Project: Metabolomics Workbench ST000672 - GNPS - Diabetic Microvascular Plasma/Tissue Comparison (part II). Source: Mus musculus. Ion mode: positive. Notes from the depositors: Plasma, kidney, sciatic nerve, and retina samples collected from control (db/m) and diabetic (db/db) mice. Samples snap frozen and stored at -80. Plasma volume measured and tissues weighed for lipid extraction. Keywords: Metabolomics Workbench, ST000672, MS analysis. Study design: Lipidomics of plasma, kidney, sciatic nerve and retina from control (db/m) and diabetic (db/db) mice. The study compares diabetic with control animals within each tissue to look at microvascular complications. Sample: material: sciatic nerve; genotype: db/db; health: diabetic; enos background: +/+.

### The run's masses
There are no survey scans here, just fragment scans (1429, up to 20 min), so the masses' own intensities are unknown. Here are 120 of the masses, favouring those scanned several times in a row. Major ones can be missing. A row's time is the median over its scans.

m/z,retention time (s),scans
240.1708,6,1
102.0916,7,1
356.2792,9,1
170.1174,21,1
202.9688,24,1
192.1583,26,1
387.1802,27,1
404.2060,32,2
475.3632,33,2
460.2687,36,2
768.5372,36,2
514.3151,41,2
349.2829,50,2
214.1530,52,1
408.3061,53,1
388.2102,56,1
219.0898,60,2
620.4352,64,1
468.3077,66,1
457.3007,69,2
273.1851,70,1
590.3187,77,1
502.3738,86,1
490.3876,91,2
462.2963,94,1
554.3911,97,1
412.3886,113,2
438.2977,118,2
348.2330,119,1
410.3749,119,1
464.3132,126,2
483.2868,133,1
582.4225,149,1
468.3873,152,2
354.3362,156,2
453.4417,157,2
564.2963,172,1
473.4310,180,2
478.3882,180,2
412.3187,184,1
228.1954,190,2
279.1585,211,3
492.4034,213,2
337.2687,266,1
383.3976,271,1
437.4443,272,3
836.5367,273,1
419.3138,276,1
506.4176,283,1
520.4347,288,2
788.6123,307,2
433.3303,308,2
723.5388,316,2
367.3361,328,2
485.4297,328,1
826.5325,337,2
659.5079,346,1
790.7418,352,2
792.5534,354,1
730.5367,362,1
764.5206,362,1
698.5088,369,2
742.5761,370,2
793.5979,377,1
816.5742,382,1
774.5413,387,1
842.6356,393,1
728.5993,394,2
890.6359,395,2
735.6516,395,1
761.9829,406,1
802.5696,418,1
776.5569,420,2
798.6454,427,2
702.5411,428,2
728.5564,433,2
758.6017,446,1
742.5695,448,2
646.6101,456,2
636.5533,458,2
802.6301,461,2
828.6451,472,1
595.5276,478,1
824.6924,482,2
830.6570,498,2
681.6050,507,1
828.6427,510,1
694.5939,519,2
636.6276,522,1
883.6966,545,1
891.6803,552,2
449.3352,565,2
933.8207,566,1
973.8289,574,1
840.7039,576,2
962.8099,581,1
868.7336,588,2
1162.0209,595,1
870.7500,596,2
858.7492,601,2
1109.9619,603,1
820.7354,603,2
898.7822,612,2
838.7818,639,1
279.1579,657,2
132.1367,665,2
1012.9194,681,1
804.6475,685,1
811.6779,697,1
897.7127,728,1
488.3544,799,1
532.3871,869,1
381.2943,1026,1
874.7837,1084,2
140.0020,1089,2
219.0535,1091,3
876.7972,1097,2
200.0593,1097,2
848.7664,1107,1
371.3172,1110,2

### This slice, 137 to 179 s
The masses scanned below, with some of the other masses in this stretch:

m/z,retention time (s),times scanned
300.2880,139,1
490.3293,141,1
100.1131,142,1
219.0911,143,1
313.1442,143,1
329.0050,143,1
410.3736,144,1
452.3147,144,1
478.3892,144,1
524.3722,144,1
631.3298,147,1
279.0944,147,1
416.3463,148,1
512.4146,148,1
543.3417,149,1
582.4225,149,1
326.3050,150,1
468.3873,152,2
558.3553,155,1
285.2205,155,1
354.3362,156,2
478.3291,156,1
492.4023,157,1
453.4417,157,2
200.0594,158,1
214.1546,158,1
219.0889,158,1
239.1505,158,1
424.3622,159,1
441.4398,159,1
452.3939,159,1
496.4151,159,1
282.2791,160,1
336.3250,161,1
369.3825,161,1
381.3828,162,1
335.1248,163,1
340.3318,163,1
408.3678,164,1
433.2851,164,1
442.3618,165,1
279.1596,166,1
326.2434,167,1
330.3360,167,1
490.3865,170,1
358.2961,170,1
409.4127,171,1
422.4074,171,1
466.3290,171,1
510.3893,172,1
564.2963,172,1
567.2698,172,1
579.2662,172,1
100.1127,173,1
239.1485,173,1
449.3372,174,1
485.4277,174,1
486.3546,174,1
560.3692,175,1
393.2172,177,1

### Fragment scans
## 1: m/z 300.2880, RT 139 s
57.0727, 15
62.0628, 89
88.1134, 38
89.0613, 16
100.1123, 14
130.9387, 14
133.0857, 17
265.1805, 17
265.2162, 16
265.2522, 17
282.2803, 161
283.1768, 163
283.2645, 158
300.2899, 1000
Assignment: Tentatively Palmitoylethanolamide, CCCCCCCCCCCCCCCC(=O)NCCO or a related isomer (C18H37NO2, [M+H]+).

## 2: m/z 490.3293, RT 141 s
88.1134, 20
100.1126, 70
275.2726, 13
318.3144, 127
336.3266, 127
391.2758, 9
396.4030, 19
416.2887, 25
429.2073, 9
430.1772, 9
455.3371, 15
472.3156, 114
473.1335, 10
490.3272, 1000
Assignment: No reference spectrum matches. Formula candidates: C25H49NO6P+ 0.75. The first would be C25H48NO6P as [M+H]+. Under C25H49NO6P+: assigned ions: 472.3156 C25H47NO5P+, 336.3266 C22H42NO+, 318.3144 C22H40N+, 275.2726 C20H35+, 100.1126 C6H14N+.

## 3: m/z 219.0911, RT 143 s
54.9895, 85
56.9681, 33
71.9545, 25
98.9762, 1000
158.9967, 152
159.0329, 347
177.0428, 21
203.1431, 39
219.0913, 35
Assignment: Reads as metal adduct ion. Estimated probability 0.71.

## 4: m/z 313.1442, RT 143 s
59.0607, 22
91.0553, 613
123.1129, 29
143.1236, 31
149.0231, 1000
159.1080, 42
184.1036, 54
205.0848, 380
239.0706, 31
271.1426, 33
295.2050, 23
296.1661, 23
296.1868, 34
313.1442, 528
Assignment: [M+H]+ of C19H20O4; probably Benzyl butyl phthalate, CCCCOC(=O)c1ccccc1C(=O)OCc1ccccc1 or a near isomer. Estimated probability 0.80. Likely class: Benzene and substituted derivatives.
Chance of each structure for C19H20O4 [M+H]+:
Benzyl butyl phthalate, CCCCOC(=O)c1ccccc1C(=O)OCc1ccccc1 (44%)
not listed (56%)
Peak formulas, by exact mass:
313.1442 precursor
205.0848 C12H13O3+
149.0231 C8H5O3+
91.0553 C7H7+

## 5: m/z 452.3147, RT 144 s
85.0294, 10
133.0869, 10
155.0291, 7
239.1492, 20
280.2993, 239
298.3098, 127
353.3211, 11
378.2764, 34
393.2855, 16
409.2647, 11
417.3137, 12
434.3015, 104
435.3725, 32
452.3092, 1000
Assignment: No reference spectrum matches. Formula candidates: C22H47NO6P+ 0.54. The first would be C22H46NO6P as [M+H]+. Under C22H47NO6P+: assigned product ions: 434.3015 C22H45NO5P+, 378.2764 C19H41NO4P+, 298.3098 C19H40NO+, 280.2993 C19H38N+, 85.0294 C4H5O2+.

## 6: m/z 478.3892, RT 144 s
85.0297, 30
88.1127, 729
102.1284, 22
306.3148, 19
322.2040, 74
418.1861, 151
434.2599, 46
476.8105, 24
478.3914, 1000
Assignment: Composition C29H52NO4+; not identified further. This scan alone may not settle the call. Estimated probability 0.95.
Peak formulas, by exact mass:
478.3914 precursor
88.1127 C5H14N+

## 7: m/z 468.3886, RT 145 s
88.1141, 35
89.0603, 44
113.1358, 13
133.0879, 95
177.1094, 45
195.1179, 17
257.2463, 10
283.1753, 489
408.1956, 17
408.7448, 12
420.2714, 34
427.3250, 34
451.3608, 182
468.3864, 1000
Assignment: Tentatively Hexaethylene glycol monododecyl ether, CCCCCCCCCCCCOCCOCCOCCOCCOCCOCCO or a related isomer (C24H50O7, [M+NH4]+). Estimated probability 0.51. Likely class: Organooxygen compounds.
Chance of each structure for C24H50O7 [M+NH4]+:
Hexaethylene glycol monododecyl ether, CCCCCCCCCCCCOCCOCCOCCOCCOCCOCCO (27%)
CCCCCCCCCCC(C)OCCOCCOCCOCCOCCOCCO (in silico) (4%)
CCCCCCCC(CCCC)OCCOCCOCCOCCOCCOCCO (3%)
not listed (66%)
Peak formulas, by exact mass:
468.3864 precursor
451.3608 C24H51O7+ (NH3 lost)
283.1753 C12H27O7+

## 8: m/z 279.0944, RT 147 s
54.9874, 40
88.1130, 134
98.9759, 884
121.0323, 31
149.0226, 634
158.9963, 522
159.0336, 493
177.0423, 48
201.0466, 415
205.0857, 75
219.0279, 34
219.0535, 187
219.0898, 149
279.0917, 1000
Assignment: Composition C18H16OP+; not identified further. Some main peaks are unassigned, so the spectrum may be mixed.

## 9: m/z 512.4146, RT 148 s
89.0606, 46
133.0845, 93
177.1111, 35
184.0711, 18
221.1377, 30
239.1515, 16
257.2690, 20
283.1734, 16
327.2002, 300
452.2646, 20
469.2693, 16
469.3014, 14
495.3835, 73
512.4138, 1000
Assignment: Tentative composition C26H58NO8+. This scan alone may not settle the call. Estimated probability 0.71.
Chance of each structure for C26H54O8 [M+NH4]+:
Dodecylheptaglycol, CCCCCCCCCCCCOCCOCCOCCOCCOCCOCCOCCO (24%)
CCCCCCOCCOCCOCCOCCOCCOCCOCCOCCCCCC (3%)
not listed (73%)
Peak formulas, by exact mass:
512.4138 precursor
327.2002 C14H31O8+
283.1734 C12H27O7+
221.1377 C10H21O5+
177.1111 C8H17O4+
89.0606 C4H9O2+

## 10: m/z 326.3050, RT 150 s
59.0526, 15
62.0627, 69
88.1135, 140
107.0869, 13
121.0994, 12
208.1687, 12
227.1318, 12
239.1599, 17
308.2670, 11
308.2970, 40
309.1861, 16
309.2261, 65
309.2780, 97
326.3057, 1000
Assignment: Tentative composition C20H40NO2+. This scan alone may not settle the call.

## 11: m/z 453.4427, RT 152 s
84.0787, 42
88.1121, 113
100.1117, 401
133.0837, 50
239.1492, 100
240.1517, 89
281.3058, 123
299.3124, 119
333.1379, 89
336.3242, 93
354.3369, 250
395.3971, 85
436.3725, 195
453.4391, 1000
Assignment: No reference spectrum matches. No formula scored well. Small ions: 100.1117 C6H14N+, 88.1121 C5H14N+.

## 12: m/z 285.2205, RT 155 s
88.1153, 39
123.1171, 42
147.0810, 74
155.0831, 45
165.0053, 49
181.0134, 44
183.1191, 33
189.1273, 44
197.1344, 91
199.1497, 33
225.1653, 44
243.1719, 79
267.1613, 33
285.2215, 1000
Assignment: Tentative composition C20H29O+. This ion alone may not settle the call.

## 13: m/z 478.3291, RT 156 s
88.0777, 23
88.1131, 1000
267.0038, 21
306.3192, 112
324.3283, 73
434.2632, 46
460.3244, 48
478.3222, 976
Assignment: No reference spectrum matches. Formula candidates: C31H44NO3+ 0.15. Small ions: 88.1131 C5H14N+.

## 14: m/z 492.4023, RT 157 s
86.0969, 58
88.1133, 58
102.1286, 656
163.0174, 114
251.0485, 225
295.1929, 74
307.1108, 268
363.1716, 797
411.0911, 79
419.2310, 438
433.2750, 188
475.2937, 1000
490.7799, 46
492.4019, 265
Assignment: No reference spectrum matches. No formula scored well. Small ions: 102.1286 C6H16N+, 86.0969 C5H12N+.

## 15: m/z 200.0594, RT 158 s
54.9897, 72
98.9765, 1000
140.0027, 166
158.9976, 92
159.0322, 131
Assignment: Reads as calcium adduct ion (CaC7H14NO3+). Estimated probability 0.58.

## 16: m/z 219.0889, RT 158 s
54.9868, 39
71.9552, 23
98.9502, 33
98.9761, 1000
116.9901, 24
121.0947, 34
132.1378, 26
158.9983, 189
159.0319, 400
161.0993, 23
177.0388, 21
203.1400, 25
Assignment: Reads as metal adduct ion. Estimated probability 0.71.

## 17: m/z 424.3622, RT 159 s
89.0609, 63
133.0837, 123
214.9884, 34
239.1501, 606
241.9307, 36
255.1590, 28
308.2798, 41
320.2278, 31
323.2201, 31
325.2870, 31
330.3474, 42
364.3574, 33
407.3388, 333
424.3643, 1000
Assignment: Tentative composition C22H50NO6+. Estimated probability 0.53.
Chance of each structure for C22H46O6 [M+NH4]+:
Laureth-5, CCCCCCCCCCCCOCCOCCOCCOCCOCCO (21%)
not listed (79%)
Peak formulas, by exact mass:
424.3643 precursor
407.3388 C22H47O6+ (NH3 lost)
239.1501 C10H23O6+

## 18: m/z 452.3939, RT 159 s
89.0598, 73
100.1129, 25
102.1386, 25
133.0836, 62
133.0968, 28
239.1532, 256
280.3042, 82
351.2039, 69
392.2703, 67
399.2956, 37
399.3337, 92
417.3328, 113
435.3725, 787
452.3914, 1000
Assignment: Composition C24H54NO6+; not identified further. This scan alone may not settle the call.

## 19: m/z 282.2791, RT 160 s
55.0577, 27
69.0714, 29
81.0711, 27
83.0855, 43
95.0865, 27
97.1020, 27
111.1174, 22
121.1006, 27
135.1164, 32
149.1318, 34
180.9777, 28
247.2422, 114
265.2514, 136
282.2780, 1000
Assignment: Ion C18H36NO+, likely [M+H]+ of C18H35NO; structure open. Estimated probability 0.88. Likely class: Fatty Acyls.
Peak formulas, by exact mass:
282.2780 precursor
265.2514 C18H33O+ (NH3 lost)
247.2422 C18H31+ (H2O + NH3 lost)
149.1318 C11H17+
135.1164 C10H15+
121.1006 C9H13+
111.1174 C8H15+
97.1020 C7H13+
95.0865 C7H11+
83.0855 C6H11+

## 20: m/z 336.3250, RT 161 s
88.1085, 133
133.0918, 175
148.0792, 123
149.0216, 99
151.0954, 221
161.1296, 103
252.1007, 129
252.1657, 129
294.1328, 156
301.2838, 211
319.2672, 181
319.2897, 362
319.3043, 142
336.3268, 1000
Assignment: Tentative composition C22H42NO+.

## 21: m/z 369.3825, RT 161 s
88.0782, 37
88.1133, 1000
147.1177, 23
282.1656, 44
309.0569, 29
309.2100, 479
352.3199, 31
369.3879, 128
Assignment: Tentative composition C23H49N2O+.

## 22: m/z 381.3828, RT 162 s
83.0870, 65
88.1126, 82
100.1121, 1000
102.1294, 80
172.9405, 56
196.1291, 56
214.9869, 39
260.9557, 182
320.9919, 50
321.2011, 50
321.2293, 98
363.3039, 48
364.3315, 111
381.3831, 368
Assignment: Tentative composition C24H49N2O+. Estimated probability 0.59.
Peak formulas, by exact mass:
381.3831 precursor
100.1121 C6H14N+
88.1126 C5H14N+

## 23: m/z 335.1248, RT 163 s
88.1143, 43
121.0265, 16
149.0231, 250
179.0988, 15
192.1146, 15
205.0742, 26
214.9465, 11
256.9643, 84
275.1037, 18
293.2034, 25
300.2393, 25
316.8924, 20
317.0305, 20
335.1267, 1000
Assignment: [M+Na]+ of C19H20O4; probably Benzyl butyl phthalate, CCCCOC(=O)c1ccccc1C(=O)OCc1ccccc1 or a near isomer. Estimated probability 0.80. Likely class: Benzene and substituted derivatives. This ion alone may not settle the call.
Peak formulas, by exact mass:
335.1267 precursor
275.1037 C17H16NaO2+ (C2H4O2 lost)
149.0231 C8H5O3+
121.0265 C5H6NaO2+

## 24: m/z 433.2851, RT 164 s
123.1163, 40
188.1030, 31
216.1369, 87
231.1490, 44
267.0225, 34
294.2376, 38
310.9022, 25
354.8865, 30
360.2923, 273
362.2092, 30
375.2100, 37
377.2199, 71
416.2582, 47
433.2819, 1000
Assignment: Tentative composition C28H37N2O2+. This scan alone may not settle the call.

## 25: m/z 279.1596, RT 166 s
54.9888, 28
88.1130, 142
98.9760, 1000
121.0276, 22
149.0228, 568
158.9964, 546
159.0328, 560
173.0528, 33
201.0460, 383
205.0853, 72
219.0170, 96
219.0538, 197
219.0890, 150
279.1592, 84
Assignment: Reads as calcium adduct ion (CaC10H27N2O4+). Estimated probability 0.73.

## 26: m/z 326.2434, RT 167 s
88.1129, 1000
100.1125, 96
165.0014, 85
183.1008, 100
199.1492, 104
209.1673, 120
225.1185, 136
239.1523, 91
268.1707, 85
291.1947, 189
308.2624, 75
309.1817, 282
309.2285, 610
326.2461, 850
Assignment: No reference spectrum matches. No formula scored well. Small ions: 100.1125 C6H14N+, 88.1129 C5H14N+.

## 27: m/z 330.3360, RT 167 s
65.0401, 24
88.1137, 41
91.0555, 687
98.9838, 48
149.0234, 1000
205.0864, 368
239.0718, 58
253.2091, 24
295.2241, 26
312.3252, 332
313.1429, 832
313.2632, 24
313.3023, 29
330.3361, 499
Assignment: Tentative composition C20H44NO2+. Some main peaks are unassigned, so the spectrum may be mixed.

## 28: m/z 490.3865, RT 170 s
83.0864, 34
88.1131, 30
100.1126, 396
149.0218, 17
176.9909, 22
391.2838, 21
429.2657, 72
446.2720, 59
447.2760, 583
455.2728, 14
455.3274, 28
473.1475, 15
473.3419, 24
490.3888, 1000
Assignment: Tentative composition C30H52NO4+. This scan alone may not settle the call.

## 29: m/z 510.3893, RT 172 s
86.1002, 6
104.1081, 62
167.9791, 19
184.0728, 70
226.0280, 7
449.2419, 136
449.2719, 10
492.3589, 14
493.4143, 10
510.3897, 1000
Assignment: Composition C26H57NO6P+; not identified further.

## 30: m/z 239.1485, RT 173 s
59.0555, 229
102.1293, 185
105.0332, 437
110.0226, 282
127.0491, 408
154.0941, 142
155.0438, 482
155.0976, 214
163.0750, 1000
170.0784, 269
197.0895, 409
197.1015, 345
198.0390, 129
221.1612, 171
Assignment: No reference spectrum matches. No formula scored well. Precursor loses C3H6 to 197.1015.

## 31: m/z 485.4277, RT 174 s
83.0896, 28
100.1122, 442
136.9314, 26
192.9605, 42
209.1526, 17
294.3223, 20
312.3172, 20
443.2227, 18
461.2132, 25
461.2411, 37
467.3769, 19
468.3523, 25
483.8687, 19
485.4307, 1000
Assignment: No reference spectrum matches. Formula candidates: C28H57N2O4+ 0.09. Small ions: 100.1122 C6H14N+.

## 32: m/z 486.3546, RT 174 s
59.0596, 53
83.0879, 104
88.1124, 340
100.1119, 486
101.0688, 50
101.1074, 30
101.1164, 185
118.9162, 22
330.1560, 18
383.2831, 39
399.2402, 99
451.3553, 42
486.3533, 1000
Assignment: Tentative composition C28H49NNaO4+. This ion alone may not settle the call. Estimated probability 0.67.
Peak formulas, by exact mass:
486.3533 precursor
100.1119 C6H14N+
88.1124 C5H14N+

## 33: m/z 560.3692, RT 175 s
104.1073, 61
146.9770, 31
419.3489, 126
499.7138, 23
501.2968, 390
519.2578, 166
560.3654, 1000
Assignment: Probably LPC 19:0, C27H56NO7P, as [M+Na]+. Estimated probability 0.72.
Peak formulas, by exact mass:
560.3654 precursor
501.2968 C24H47NaO7P+ (C3H9N lost)
419.3489 C25H48NaO3+
104.1073 C5H14NO+

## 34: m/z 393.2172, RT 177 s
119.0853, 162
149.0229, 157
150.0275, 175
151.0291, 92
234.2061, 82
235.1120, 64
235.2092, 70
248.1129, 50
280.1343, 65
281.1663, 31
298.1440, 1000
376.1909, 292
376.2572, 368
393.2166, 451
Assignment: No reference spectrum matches. No formula scored well. Precursor loses NH3 to 376.1909. Small ions: 119.0853 C9H11+.

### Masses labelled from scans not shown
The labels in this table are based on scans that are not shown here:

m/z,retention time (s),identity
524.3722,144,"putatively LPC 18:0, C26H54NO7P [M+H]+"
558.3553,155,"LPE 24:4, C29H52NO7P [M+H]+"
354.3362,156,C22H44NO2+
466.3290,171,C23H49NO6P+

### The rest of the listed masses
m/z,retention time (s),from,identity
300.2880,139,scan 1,"tentatively Palmitoylethanolamide or an isomer, C18H37NO2 [M+H]+"
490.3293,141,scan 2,unlabelled
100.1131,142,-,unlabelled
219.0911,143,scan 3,probably a metal adduct ion
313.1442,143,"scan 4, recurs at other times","likely Benzyl butyl phthalate or an isomer, C19H20O4 [M+H]+, usually a lab contaminant (perhaps background, or a peak's tail)"
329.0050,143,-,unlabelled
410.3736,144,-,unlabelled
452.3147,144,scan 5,unlabelled
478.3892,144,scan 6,probably C29H52NO4+
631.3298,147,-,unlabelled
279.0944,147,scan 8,probably C18H16OP+ (the spectrum may be mixed)
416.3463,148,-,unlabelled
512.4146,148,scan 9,tentatively C26H58NO8+
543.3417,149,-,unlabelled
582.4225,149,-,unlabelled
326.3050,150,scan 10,tentatively C20H40NO2+
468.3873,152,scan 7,"tentatively Hexaethylene glycol monododecyl ether or an isomer, C24H50O7 [M+NH4]+, usually a lab contaminant"
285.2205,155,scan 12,tentatively C20H29O+
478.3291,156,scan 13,unlabelled
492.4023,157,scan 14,unlabelled
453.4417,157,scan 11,unlabelled
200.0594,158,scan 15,probably a calcium adduct ion
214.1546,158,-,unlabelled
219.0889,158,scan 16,probably a metal adduct ion
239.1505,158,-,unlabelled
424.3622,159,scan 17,tentatively C22H50NO6+
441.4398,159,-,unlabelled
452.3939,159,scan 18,probably C24H54NO6+
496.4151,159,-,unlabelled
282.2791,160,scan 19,probably C18H35NO [M+H]+
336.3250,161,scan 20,tentatively C22H42NO+
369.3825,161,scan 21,tentatively C23H49N2O+
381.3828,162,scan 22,tentatively C24H49N2O+
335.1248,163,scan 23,"likely Benzyl butyl phthalate or an isomer, C19H20O4 [M+Na]+, usually a lab contaminant"
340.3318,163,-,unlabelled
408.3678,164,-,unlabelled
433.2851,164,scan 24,tentatively C28H37N2O2+
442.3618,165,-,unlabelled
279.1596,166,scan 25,probably a calcium adduct ion
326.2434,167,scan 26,unlabelled
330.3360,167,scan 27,tentatively C20H44NO2+ (the spectrum may be mixed)
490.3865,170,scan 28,tentatively C30H52NO4+
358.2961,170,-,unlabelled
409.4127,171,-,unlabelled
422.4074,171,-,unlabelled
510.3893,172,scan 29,probably C26H57NO6P+
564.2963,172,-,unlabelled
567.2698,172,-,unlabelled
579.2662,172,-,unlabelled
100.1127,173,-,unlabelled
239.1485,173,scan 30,unlabelled
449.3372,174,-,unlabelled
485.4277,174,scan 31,unlabelled
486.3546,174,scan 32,tentatively C28H49NNaO4+
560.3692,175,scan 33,"likely LPC 19:0, C27H56NO7P [M+Na]+"
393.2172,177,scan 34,unlabelled